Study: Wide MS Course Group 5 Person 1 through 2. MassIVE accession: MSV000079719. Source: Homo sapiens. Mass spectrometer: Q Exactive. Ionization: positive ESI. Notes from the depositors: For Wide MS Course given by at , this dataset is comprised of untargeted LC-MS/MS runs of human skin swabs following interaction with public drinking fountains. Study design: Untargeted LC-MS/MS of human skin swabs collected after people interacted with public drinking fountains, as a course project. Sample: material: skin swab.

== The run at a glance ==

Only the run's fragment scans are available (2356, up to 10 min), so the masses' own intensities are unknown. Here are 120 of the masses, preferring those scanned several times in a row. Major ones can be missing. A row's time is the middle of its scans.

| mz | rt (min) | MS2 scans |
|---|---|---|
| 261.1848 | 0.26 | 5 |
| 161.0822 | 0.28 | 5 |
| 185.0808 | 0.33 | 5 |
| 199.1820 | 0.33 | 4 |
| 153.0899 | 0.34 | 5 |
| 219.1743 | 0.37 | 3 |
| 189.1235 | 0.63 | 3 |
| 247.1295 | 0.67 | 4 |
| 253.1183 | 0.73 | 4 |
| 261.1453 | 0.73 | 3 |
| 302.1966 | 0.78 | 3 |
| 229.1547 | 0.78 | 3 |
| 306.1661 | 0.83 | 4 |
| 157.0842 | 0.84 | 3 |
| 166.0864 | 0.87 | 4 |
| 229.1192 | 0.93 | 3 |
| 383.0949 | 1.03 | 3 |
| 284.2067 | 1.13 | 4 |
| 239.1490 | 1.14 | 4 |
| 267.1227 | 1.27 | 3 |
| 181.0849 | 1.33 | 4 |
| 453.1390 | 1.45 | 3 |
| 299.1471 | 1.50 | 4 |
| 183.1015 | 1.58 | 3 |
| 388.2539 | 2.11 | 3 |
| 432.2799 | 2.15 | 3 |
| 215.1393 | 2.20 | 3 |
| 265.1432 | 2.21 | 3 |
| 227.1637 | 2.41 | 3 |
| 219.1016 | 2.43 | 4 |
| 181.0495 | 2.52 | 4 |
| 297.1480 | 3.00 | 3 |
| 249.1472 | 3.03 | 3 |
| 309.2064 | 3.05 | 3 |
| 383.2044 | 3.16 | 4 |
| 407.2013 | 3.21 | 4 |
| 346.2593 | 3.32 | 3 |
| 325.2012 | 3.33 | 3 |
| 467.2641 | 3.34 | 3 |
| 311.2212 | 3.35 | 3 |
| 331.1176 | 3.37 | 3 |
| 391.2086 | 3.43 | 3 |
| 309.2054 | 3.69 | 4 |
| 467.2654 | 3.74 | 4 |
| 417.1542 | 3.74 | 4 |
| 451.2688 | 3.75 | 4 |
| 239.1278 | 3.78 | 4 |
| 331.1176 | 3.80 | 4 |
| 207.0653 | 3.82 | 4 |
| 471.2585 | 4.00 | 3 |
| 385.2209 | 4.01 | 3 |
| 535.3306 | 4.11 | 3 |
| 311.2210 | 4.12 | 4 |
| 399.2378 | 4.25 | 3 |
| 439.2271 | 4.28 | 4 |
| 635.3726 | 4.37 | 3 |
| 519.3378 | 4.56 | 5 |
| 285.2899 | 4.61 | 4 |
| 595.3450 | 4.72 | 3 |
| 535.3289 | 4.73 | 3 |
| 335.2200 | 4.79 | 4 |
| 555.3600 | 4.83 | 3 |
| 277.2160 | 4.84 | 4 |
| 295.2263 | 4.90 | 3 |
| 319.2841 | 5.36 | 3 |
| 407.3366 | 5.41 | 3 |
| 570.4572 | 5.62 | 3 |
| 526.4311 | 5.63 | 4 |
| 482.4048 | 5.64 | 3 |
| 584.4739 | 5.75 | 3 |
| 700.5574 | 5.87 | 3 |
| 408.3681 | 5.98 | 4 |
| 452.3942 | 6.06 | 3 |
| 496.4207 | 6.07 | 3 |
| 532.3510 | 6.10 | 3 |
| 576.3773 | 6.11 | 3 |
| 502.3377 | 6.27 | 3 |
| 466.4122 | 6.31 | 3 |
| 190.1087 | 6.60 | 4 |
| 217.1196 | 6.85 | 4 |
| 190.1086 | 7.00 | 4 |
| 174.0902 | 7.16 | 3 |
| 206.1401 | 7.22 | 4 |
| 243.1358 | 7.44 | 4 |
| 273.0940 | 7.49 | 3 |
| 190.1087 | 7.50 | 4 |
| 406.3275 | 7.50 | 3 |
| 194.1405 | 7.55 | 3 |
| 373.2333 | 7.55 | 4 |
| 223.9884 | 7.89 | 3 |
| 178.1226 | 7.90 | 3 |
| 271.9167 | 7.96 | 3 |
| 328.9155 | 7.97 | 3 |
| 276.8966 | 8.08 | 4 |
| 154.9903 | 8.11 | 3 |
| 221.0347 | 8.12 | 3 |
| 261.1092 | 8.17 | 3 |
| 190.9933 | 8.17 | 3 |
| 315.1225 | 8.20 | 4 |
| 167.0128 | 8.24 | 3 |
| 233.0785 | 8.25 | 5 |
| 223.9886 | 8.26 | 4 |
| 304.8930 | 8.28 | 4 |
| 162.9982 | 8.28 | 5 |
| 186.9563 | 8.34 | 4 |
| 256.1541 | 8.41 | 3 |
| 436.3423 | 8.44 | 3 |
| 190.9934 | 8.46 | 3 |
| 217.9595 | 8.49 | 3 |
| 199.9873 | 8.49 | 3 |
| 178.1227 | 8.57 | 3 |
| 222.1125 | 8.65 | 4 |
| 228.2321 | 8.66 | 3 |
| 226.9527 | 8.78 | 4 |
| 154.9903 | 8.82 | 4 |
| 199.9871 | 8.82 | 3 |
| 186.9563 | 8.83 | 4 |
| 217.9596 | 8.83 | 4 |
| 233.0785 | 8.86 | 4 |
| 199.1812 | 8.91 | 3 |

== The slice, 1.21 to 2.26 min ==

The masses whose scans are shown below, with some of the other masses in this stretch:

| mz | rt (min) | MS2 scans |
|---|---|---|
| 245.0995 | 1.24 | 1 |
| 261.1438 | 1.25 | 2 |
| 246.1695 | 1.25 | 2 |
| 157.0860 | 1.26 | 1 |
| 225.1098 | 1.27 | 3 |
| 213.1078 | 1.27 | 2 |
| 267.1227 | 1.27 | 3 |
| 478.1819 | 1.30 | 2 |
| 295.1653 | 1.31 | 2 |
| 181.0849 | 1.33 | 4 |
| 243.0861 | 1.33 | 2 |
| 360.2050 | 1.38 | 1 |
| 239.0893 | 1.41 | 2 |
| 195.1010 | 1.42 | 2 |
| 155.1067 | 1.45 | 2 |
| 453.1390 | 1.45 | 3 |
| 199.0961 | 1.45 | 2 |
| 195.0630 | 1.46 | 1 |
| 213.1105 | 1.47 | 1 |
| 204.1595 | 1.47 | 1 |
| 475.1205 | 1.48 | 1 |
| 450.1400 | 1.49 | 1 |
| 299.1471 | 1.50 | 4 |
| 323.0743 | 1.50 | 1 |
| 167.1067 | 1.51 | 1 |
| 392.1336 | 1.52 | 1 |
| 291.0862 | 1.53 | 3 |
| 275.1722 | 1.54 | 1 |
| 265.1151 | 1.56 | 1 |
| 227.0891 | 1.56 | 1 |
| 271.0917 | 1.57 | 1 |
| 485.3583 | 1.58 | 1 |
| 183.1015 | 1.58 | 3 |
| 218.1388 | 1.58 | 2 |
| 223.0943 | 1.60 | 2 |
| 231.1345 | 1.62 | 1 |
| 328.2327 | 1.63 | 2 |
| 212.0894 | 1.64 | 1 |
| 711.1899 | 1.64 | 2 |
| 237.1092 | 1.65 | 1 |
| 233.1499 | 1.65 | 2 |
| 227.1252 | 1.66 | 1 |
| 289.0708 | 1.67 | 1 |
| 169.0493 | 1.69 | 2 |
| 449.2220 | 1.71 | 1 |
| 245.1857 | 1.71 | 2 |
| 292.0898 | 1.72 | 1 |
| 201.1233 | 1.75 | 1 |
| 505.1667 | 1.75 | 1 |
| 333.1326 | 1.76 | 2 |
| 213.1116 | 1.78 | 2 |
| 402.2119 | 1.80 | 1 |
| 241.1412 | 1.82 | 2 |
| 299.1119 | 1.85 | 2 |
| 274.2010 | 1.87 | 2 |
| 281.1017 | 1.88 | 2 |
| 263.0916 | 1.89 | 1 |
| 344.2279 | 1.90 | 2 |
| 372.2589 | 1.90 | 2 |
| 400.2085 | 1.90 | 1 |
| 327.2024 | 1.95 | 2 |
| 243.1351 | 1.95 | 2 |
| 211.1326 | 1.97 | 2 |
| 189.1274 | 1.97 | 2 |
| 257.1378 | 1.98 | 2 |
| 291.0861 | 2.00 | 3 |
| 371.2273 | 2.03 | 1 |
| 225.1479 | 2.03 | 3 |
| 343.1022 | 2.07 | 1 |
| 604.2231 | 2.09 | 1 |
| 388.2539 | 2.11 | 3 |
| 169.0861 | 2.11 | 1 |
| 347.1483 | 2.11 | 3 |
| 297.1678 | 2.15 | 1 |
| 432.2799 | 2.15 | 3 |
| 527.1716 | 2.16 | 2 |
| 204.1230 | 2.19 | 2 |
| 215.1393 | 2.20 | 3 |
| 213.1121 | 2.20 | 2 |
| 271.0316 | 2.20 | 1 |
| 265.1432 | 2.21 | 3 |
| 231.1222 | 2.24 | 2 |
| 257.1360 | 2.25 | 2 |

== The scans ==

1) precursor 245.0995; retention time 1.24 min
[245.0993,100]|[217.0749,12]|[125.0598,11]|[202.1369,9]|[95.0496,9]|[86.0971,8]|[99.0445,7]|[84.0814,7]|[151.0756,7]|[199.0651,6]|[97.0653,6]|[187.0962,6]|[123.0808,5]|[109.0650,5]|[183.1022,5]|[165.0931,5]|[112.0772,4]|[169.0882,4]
Low-mass fragments fit 109.0650 C7H9O+, 95.0496 C6H7O+, 84.0814 C5H10N+. Possible markers: 84.0814 (lysine or pipecolate immonium).

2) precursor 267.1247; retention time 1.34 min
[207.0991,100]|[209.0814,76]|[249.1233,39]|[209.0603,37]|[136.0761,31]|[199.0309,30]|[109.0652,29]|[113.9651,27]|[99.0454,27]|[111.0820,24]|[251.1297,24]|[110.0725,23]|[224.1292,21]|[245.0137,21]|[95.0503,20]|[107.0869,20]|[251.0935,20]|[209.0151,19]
Low-mass fragments fit 136.0761 C8H10NO+, 109.0652 C7H9O+. Possible markers: 136.0761 (tyrosine immonium).

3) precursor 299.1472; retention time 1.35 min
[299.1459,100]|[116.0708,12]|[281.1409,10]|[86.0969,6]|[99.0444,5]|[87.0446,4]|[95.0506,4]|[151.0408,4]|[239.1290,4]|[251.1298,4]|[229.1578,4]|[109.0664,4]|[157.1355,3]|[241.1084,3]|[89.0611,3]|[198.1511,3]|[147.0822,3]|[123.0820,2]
Low-mass fragments fit 116.0708 C5H10NO2+, 99.0444 C5H7O2+, 87.0446 C4H7O2+, 86.0969 C5H12N+. Possible markers: 86.0969 (leucine or isoleucine immonium).

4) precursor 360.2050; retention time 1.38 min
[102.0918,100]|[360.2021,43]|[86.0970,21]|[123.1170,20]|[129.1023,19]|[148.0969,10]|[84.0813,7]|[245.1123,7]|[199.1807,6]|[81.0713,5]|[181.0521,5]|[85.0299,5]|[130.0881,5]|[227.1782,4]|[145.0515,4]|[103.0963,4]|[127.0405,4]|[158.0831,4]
Low-mass fragments fit 148.0969 C6H14NO3+, 123.1170 C9H15+, 102.0918 C5H12NO+, 86.0970 C5H12N+, 84.0813 C5H10N+. Possible markers: 86.0970 (leucine or isoleucine immonium).

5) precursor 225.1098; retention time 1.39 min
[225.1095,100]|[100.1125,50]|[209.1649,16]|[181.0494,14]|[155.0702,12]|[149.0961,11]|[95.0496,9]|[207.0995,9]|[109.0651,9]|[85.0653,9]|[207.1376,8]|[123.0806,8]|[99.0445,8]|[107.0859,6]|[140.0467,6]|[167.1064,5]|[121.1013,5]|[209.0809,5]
Ion formula probably C10H18NaO4+.

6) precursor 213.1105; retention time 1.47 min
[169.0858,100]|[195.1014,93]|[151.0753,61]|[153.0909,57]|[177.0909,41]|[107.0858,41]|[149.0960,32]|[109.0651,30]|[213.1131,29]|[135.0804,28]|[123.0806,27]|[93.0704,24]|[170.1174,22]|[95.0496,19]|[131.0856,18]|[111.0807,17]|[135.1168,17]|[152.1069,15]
Ion formula probably C11H17O4+. A better scan would help confirm this.
Peaks: 213.1131 precursor; 195.1014 C11H15O3+ loss of H2O; 177.0909 C11H13O2+ loss of 2 H2O; 169.0858 C9H13O3+ loss of C2H4O; 153.0909 C9H13O2+ loss of C2H4O2; 151.0753 C9H11O2+ loss of C2H6O2; 149.0960 C10H13O+ loss of CH2O2 + H2O; 135.1168 C10H15+ loss of CH2O4; 135.0804 C9H11O+ loss of C2H6O3; 131.0856 C10H11+; 111.0807 C7H11O+; 109.0651 C7H9O+; 107.0858 C8H11+; 95.0496 C6H7O+; 93.0704 C7H9+

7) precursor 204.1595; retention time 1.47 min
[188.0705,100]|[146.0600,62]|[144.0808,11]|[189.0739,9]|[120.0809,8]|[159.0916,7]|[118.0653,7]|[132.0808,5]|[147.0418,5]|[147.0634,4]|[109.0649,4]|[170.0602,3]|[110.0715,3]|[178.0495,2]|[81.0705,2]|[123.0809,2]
Ion formula probably C10H22NO3+. The call may need more than this one scan. Much of the strong signal is not assigned to this ion.

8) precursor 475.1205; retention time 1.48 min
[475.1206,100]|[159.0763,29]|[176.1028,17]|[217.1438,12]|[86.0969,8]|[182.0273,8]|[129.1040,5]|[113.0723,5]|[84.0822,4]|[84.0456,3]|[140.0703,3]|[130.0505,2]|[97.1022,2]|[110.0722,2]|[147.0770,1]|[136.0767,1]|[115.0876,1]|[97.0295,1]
Low-mass fragments fit 159.0763 C6H11N2O3+, 136.0767 C8H10NO+, 130.0505 C5H8NO3+, 97.1022 C7H13+, 86.0969 C5H12N+. Possible markers: 86.0969 (leucine or isoleucine immonium).

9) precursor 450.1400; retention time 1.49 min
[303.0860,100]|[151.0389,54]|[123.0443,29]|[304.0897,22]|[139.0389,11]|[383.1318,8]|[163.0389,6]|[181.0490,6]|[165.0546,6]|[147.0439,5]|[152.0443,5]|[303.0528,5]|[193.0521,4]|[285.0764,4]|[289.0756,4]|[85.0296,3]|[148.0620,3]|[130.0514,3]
Ion formula probably C21H24NO10+.
Peaks: 383.1318 C18H23O9+ loss of C3HNO; 303.0860 C16H15O6+; 285.0764 C16H13O5+; 181.0490 C9H9O4+; 165.0546 C9H9O3+; 163.0389 C9H7O3+; 151.0389 C8H7O3+; 147.0439 C9H7O2+; 139.0389 C7H7O3+; 123.0443 C7H7O2+

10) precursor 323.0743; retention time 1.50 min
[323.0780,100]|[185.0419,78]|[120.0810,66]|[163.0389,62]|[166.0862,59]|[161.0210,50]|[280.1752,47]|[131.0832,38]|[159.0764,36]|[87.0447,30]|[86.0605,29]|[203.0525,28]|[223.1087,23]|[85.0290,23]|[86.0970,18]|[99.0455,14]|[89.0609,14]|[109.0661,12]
Precursor loses C6H10O5 to 161.0210. Low-mass fragments fit 159.0764 C6H11N2O3+, 120.0810 C8H10N+, 87.0447 C4H7O2+, 86.0970 C5H12N+, 86.0605 C4H8NO+, 85.0290 C4H5O2+. Possible markers: 120.0810 (phenylalanine immonium), 86.0970 (leucine or isoleucine immonium).

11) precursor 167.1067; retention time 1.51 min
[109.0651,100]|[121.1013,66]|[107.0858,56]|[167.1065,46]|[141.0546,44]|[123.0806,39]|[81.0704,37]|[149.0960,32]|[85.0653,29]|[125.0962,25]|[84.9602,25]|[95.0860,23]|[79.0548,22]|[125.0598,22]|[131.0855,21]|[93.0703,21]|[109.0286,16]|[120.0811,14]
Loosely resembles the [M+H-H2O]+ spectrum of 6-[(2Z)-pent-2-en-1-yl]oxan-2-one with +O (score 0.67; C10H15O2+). Ranked ion formulas (unconfirmed): C10H15O2+, score 0.89. Under C10H15O2+: assigned ions: 149.0960 C10H13O+, 131.0855 C10H11+, 125.0962 C8H13O+, 125.0598 C7H9O2+, 121.1013 C9H13+, 109.0651 C7H9O+, 109.0286 C6H5O2+, 107.0858 C8H11+, 95.0860 C7H11+, 93.0703 C7H9+, 85.0653 C5H9O+, 81.0704 C6H9+, 79.0548 C6H7+. Precursor loses H2O to 149.0960, C2H2O to 125.0962, CH2O2 to 121.1013, C2H4O2 to 107.0858.

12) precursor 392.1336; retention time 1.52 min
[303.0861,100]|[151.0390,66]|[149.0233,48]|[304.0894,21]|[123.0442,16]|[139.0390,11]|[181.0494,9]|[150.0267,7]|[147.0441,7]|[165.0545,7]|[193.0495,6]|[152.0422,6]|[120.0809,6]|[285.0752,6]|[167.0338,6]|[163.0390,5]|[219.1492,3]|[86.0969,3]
Likely formula C19H18O8 ([M+NH4]+, ion C19H22NO8+).
Peaks: 303.0861 C16H15O6+ loss of C3H7NO2; 285.0752 C16H13O5+; 193.0495 C10H9O4+; 181.0494 C9H9O4+; 167.0338 C8H7O4+; 165.0545 C9H9O3+; 163.0390 C9H7O3+; 151.0390 C8H7O3+; 149.0233 C8H5O3+; 147.0441 C9H7O2+; 139.0390 C7H7O3+; 123.0442 C7H7O2+

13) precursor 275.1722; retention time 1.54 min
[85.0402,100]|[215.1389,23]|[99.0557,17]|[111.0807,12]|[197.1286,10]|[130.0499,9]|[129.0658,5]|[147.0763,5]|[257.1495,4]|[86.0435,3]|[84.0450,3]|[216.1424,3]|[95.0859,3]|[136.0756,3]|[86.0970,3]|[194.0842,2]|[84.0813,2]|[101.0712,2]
Ranked ion formulas (unconfirmed): C11H23N4O4+, score 0.68. If right, neutral C11H22N4O4, [M+H]+. Under C11H23N4O4+: fragments: 215.1389 C10H19N2O3+, 197.1286 C10H17N2O2+, 147.0763 C5H11N2O3+, 130.0499 C5H8NO3+, 129.0658 C5H9N2O2+, 111.0807 C7H11O+, 99.0557 C4H7N2O+, 85.0402 C3H5N2O+.

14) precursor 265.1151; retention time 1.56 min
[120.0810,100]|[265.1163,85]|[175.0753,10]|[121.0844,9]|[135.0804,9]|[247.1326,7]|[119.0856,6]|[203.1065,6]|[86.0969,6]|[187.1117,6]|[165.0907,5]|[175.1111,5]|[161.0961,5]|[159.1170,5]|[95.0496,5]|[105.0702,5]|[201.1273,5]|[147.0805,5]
Low-mass fragments fit 120.0810 C8H10N+, 86.0969 C5H12N+. Possible markers: 120.0810 (phenylalanine immonium).

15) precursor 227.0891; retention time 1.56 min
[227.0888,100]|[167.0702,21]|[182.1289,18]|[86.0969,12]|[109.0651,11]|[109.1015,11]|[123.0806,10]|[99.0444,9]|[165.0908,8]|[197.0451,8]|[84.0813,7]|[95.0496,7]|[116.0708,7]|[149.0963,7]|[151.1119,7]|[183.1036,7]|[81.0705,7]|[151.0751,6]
Low-mass fragments fit 116.0708 C5H10NO2+, 99.0444 C5H7O2+, 84.0813 C5H10N+, 81.0705 C6H9+. Possible markers: 84.0813 (lysine or pipecolate immonium).

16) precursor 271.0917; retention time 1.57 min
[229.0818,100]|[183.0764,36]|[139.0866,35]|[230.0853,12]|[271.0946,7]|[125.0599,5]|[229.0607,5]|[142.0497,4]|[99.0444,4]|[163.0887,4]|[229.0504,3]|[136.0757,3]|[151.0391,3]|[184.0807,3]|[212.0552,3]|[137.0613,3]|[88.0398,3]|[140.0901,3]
[M+Na]+ of C9H16N2O6; a weak lead is Tetrahydrouridine, O=C1NC(O)CCN1C1OC(CO)C(O)C1O or something close to it. A better scan would help confirm this.
Ranked candidates for C9H16N2O6 [M+Na]+: 29% Tetrahydrouridine, O=C1NC(O)CCN1C1OC(CO)C(O)C1O; 71% none of these
Peaks: 229.0818 C9H13N2O5+; 183.0764 C8H11N2O3+; 142.0497 C6H8NO3+; 139.0866 C7H11N2O+; 125.0599 C7H9O2+

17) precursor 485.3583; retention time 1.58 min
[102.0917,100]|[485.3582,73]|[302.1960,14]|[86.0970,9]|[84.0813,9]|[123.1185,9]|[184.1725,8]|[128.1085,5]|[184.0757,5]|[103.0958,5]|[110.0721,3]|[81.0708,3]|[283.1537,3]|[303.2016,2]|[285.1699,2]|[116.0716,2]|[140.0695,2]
[M+H]+ of C26H48N2O6, probably CC1(C)CC(OC(=O)CCC(=O)OC2CC(C)(C)N(CCO)C(C)(C)C2)CC(C)(C)N1CCO.
Ranked candidates for C26H48N2O6 [M+H]+: 70% CC1(C)CC(OC(=O)CCC(=O)OC2CC(C)(C)N(CCO)C(C)(C)C2)CC(C)(C)N1CCO; 4% CCON1C(C)(C)CC(OC(=O)CCC(=O)OC2CC(C)(C)N(OCC)C(C)(C)C2)CC1(C)C; 26% none of these
Peaks: 485.3582 precursor; 302.1960 C15H28NO5+ from *OC(=O)CCC(=O)OC1CC(C)(C)N(CCO)C(C)(C)C1; 184.0757 C12H10NO+; 102.0917 C5H12NO+; 86.0970 C5H12N+; 84.0813 C5H10N+ tetrahydropyridinium (piperidine type)

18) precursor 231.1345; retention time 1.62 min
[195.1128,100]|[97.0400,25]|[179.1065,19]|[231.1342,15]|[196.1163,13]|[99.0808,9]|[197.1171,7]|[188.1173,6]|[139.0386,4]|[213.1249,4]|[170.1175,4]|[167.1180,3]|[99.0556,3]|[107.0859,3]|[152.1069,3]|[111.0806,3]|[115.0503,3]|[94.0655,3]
Ion formula probably C10H19N2O4+. The call may need more than this one scan.
Peaks: 231.1342 precursor; 195.1128 C10H15N2O2+ loss of 2 H2O; 99.0808 C6H11O+; 97.0400 C4H5N2O+

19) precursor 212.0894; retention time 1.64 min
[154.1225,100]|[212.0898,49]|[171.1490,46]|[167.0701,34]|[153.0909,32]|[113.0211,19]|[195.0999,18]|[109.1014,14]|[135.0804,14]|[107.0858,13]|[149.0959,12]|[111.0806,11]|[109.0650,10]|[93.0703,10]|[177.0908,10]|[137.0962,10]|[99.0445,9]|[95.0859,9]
Low-mass fragments fit 99.0445 C5H7O2+.

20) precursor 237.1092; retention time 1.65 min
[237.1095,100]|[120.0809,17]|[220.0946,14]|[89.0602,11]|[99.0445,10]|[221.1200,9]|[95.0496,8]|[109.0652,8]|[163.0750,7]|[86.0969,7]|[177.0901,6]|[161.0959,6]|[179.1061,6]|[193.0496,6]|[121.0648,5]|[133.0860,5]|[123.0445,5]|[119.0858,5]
Low-mass fragments fit 109.0652 C7H9O+, 99.0445 C5H7O2+, 95.0496 C6H7O+, 89.0602 C4H9O2+. Possible markers: 89.0602 (polyethylene glycol unit).

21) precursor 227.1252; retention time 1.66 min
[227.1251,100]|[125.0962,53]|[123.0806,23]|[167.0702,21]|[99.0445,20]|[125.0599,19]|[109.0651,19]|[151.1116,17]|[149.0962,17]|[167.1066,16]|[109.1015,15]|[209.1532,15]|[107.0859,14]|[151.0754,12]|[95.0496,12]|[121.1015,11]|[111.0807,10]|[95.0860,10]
Unknown.

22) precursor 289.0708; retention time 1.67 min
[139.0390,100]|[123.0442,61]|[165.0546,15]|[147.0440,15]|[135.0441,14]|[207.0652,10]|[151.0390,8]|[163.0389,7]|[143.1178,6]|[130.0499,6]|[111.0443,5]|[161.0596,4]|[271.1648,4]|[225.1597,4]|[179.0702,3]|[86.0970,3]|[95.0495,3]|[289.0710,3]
Likely formula C15H12O6 ([M+H]+, ion C15H13O6+). Class: Flavonoids.
Ranked candidates: 18% O=C1C=CC(C2Oc3cc(O)cc(O)c3CC2O)=CC1=O as [M+H]+; 5% Epigallocatechin, Oc1cc(O)c2c(c1)OC(c1cc(O)c(O)c(O)c1)C(O)C2 as [M+H-H2O]+; 3% Oc1ccc2c(c1)OC1c3c(O)cc(O)cc3OC2C1O as [M+H]+; 74% none of these
Peaks: 289.0710 precursor; 207.0652 C11H11O4+ loss of C4H2O2; 165.0546 C9H9O3+; 163.0389 C9H7O3+; 161.0596 C10H9O2+; 151.0390 C8H7O3+; 147.0440 C9H7O2+; 139.0390 C7H7O3+; 135.0441 C8H7O2+; 123.0442 C7H7O2+; 111.0443 C6H7O2+

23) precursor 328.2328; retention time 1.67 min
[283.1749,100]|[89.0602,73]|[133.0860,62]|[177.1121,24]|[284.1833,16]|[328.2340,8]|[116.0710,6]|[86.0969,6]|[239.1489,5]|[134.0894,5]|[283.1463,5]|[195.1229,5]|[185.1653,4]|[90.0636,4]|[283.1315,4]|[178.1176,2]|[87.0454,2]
Tentatively CCOCCOCCOCCOCCOCCOCCO (C14H30O7, [M+NH4]+). Class: Organooxygen compounds.
Ranked candidates for C14H30O7 [M+NH4]+: 62% CCOCCOCCOCCOCCOCCOCCO; 38% none of these
Peaks: 328.2340 precursor; 283.1749 C12H27O7+ loss of C2H7N; 239.1489 C10H23O6+ loss of C4H11NO; 195.1229 C8H19O5+; 177.1121 C8H17O4+; 133.0860 C6H13O3+; 89.0602 C4H9O2+

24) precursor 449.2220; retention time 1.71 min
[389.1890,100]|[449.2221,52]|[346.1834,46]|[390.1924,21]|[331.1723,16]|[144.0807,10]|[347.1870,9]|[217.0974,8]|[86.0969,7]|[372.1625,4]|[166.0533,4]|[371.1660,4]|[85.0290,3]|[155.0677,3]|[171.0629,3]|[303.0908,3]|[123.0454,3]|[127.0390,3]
Low-mass fragments fit 144.0807 C10H10N+, 86.0969 C5H12N+.

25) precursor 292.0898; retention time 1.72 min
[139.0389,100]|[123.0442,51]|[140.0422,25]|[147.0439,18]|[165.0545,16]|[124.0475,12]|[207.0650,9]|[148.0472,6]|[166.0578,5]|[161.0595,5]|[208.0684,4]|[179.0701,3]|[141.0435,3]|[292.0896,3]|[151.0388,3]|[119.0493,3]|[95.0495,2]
Tentatively epicatechin, Oc1cc(O)c2c(c1)OC(c1ccc(O)c(O)c1)C(O)C2 (C15H14O6, [M+H]+). What was isolated is the M+1 isotope of that ion.

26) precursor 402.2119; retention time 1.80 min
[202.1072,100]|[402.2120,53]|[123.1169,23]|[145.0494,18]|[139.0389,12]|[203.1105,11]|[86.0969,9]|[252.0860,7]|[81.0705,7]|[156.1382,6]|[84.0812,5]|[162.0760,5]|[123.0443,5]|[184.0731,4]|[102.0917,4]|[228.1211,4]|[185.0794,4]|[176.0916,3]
Likely formula C19H31NO8 ([M+H]+, ion C19H32NO8+).
Ranked candidates for C19H31NO8 [M+H]+: 21% CC1(C)CC(OC(=O)CCC(=O)O)CC(C)(C)N1CCOC(=O)CCC(=O)O (in silico); 79% none of these
Peaks: 402.2120 precursor; 202.1072 C9H16NO4+; 162.0760 C6H12NO4+; 156.1382 C9H18NO+; 145.0494 C6H9O4+; 139.0389 C7H7O3+; 123.1169 C9H15+; 123.0443 C7H7O2+; 86.0969 C5H12N+; 84.0812 C5H10N+; 81.0705 C6H9+

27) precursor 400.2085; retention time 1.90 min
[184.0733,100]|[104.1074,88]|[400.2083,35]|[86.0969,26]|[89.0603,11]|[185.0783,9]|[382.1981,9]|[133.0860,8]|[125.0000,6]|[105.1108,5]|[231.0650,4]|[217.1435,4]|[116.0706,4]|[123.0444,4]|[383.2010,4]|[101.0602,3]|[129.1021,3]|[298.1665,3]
Tentatively the lipid LPC 8:0;O (C16H34NO8P, [M+H]+).
Peaks: 400.2083 precursor; 382.1981 C16H33NO7P+ loss of H2O; 217.1435 C11H21O4+; 184.0733 C5H15NO4P+; 133.0860 C6H13O3+; 125.0000 C2H6O4P+; 104.1074 C5H14NO+; 89.0603 C4H9O2+; 86.0969 C5H12N+

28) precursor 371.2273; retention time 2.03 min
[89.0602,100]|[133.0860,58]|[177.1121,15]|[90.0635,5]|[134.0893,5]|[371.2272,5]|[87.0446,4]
Octaethylene glycol, OCCOCCOCCOCCOCCOCCOCCOCCO; C16H34O9, [M+H]+. No standard was run.
Ranked candidates for C16H34O9 [M+H]+: 92% Octaethylene glycol, OCCOCCOCCOCCOCCOCCOCCOCCO; 8% none of these
Peaks: 371.2272 precursor; 177.1121 C8H17O4+ from *CCOCCOCCOCCO; 133.0860 C6H13O3+ from *CCOCCOCCO; 89.0602 C4H9O2+ from *CCOCCO

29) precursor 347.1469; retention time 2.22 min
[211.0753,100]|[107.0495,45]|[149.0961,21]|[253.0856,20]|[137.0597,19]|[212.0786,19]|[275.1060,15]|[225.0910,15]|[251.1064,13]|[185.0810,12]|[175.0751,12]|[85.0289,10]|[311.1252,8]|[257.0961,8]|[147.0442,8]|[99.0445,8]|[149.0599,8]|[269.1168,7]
[M+H]+ of C19H22O6; a weak lead is Oc1ccc2cc1-c1cc(ccc1O)CC(O)C(O)CC(O)C(O)C2 or something close to it.
Ranked candidates for C19H22O6 [M+H]+: 35% Oc1ccc2cc1-c1cc(ccc1O)CC(O)C(O)CC(O)C(O)C2; 10% Oc1ccc2cc1-c1cc(ccc1O)CC(O)C(O)C(O)CC(O)C2; 55% none of these
Peaks: 275.1060 C19H15O2+; 269.1168 C17H17O3+ loss of C2H6O3; 257.0961 C19H13O+; 253.0856 C16H13O3+; 251.1064 C17H15O2+; 225.0910 C15H13O2+; 211.0753 C14H11O2+; 185.0810 C9H13O4+; 175.0751 C11H11O2+; 149.0961 C10H13O+; 149.0599 C9H9O2+; 147.0442 C9H7O2+; 137.0597 C8H9O2+; 107.0495 C7H7O+; 99.0445 C5H7O2+; 85.0289 C4H5O2+

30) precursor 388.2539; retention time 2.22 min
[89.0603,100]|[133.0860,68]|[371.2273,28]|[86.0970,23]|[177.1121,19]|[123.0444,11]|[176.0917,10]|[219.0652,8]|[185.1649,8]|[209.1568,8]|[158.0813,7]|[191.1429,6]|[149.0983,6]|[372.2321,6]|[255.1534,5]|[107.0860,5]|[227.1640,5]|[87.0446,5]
Appears at about the same time as scan 28, and together they fit one molecule, C16H34O9, as [M+H]+ there and [M+NH4]+ here. That would make the ion C16H38NO9+.
Peaks: 371.2273 C16H35O9+ loss of NH3; 227.1640 C13H23O3+; 191.1429 C13H19O+; 177.1121 C8H17O4+; 176.0917 C7H14NO4+; 158.0813 C7H12NO3+; 133.0860 C6H13O3+; 123.0444 C7H7O2+; 107.0860 C8H11+; 89.0603 C4H9O2+; 87.0446 C4H7O2+

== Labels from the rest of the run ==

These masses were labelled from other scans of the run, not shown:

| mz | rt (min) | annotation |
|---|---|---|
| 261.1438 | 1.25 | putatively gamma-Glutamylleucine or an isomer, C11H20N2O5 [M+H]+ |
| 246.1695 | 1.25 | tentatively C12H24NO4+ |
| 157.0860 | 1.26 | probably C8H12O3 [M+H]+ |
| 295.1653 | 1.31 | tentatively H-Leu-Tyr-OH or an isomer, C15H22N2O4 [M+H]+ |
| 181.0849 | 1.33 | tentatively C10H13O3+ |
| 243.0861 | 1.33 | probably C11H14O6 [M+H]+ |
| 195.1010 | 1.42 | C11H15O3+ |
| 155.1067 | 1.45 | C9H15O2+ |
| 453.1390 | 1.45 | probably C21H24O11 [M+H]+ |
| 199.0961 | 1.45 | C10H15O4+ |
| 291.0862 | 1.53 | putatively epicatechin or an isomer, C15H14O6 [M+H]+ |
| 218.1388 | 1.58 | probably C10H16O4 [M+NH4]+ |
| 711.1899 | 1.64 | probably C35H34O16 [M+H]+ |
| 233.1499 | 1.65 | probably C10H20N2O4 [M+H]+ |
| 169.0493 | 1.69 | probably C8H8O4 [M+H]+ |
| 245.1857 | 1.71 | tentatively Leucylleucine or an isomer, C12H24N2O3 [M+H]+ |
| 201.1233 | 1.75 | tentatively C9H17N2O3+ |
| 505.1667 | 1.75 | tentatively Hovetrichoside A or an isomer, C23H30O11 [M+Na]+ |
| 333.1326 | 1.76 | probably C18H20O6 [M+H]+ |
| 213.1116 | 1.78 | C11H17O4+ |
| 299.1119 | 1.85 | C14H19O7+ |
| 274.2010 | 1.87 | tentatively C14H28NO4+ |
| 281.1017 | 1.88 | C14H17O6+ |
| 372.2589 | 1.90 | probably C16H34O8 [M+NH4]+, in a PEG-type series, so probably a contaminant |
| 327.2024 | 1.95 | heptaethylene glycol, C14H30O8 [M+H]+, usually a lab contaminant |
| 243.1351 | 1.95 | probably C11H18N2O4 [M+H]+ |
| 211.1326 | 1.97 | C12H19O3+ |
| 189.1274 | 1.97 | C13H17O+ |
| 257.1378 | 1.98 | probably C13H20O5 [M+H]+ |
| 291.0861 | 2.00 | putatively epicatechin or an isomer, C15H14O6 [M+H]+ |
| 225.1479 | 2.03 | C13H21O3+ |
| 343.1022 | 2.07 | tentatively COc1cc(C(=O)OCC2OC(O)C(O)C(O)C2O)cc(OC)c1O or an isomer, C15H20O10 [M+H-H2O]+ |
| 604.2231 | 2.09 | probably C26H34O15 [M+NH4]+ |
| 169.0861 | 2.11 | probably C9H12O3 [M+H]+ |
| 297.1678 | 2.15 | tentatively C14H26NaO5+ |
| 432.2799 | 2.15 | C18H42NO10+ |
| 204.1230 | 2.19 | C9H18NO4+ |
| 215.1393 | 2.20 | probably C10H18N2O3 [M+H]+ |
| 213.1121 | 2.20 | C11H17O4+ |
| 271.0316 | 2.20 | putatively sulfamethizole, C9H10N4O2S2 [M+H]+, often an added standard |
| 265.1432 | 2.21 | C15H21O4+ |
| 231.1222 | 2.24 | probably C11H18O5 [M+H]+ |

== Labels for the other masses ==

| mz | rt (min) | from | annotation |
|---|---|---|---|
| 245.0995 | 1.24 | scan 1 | no label |
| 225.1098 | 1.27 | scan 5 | tentatively C10H18NaO4+ |
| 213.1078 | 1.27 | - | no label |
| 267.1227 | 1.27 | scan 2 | no label |
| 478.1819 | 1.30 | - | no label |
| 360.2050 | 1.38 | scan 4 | no label |
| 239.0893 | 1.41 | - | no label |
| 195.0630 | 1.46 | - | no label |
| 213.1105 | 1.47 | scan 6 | tentatively C11H17O4+ |
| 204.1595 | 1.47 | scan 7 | tentatively C10H22NO3+ (the spectrum may be mixed) |
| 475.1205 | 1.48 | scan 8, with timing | probably [M+Na]+ of the molecule that gives 453.1390 (C21H24O11) |
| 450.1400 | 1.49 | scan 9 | tentatively C21H24NO10+ |
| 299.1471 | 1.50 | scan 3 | no label |
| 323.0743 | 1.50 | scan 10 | no label |
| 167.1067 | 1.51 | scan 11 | no label |
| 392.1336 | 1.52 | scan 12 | probably C19H18O8 [M+NH4]+ |
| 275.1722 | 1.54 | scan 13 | no label |
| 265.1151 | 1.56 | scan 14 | no label |
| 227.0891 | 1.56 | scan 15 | no label |
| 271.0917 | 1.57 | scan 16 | tentatively Tetrahydrouridine or an isomer, C9H16N2O6 [M+Na]+ |
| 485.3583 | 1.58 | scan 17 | likely CC1(C)CC(OC(=O)CCC(=O)OC2CC(C)(C)N(CCO)C(C)(C)C2)CC(C)(C)N1CCO, C26H48N2O6 [M+H]+, usually a lab contaminant |
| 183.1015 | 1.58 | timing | probably [M+H-H2O]+ of the molecule that gives 218.1388 (C10H16O4) |
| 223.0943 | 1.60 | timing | probably [M+Na]+ of the molecule that gives 218.1388 (C10H16O4) |
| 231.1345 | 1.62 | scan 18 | tentatively C10H19N2O4+ |
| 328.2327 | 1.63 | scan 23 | tentatively CCOCCOCCOCCOCCOCCOCCO, C14H30O7 [M+NH4]+, usually a lab contaminant |
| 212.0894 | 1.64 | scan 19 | no label |
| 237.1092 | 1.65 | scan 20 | no label |
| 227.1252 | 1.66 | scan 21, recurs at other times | no label (perhaps background, or a peak's tail) |
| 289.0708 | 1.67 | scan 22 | probably C15H12O6 [M+H]+ |
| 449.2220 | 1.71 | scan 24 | no label |
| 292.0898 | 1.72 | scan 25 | perhaps an isotope peak of C15H15O6+ |
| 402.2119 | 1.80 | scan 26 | probably C19H31NO8 [M+H]+ |
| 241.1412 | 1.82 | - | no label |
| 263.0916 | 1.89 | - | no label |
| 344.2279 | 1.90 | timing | probably [M+NH4]+ of the molecule that gives 327.2024 (heptaethylene glycol), usually a lab contaminant |
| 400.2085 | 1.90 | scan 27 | tentatively LPC 8:0;O, C16H34NO8P [M+H]+ |
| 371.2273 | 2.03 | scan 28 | Octaethylene glycol, C16H34O9 [M+H]+, usually a lab contaminant |
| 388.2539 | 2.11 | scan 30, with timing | probably [M+NH4]+ of the molecule that gives 371.2273 (Octaethylene glycol), usually a lab contaminant |
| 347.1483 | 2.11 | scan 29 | tentatively Oc1ccc2cc1-c1cc(ccc1O)CC(O)C(O)CC(O)C(O)C2 or an isomer, C19H22O6 [M+H]+ |
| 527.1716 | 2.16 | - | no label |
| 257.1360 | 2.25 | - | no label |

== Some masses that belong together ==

- At 1.45 min, 2 masses probably come from one molecule, C21H24O11: 453.1390 [M+H]+ and 475.1205 [M+Na]+.
- At 1.58 min, 3 masses probably come from one molecule, C10H16O4: 218.1388 [M+NH4]+, 223.0943 [M+Na]+ and 183.1015 [M+H-H2O]+.
- At 1.95 min, 2 masses probably come from one molecule, heptaethylene glycol (C14H30O8), usually a lab contaminant: 327.2024 [M+H]+ and 344.2279 [M+NH4]+.
- At 2.03 min, 2 masses probably come from one molecule, Octaethylene glycol (C16H34O9), usually a lab contaminant: 371.2273 [M+H]+ and 388.2539 [M+NH4]+.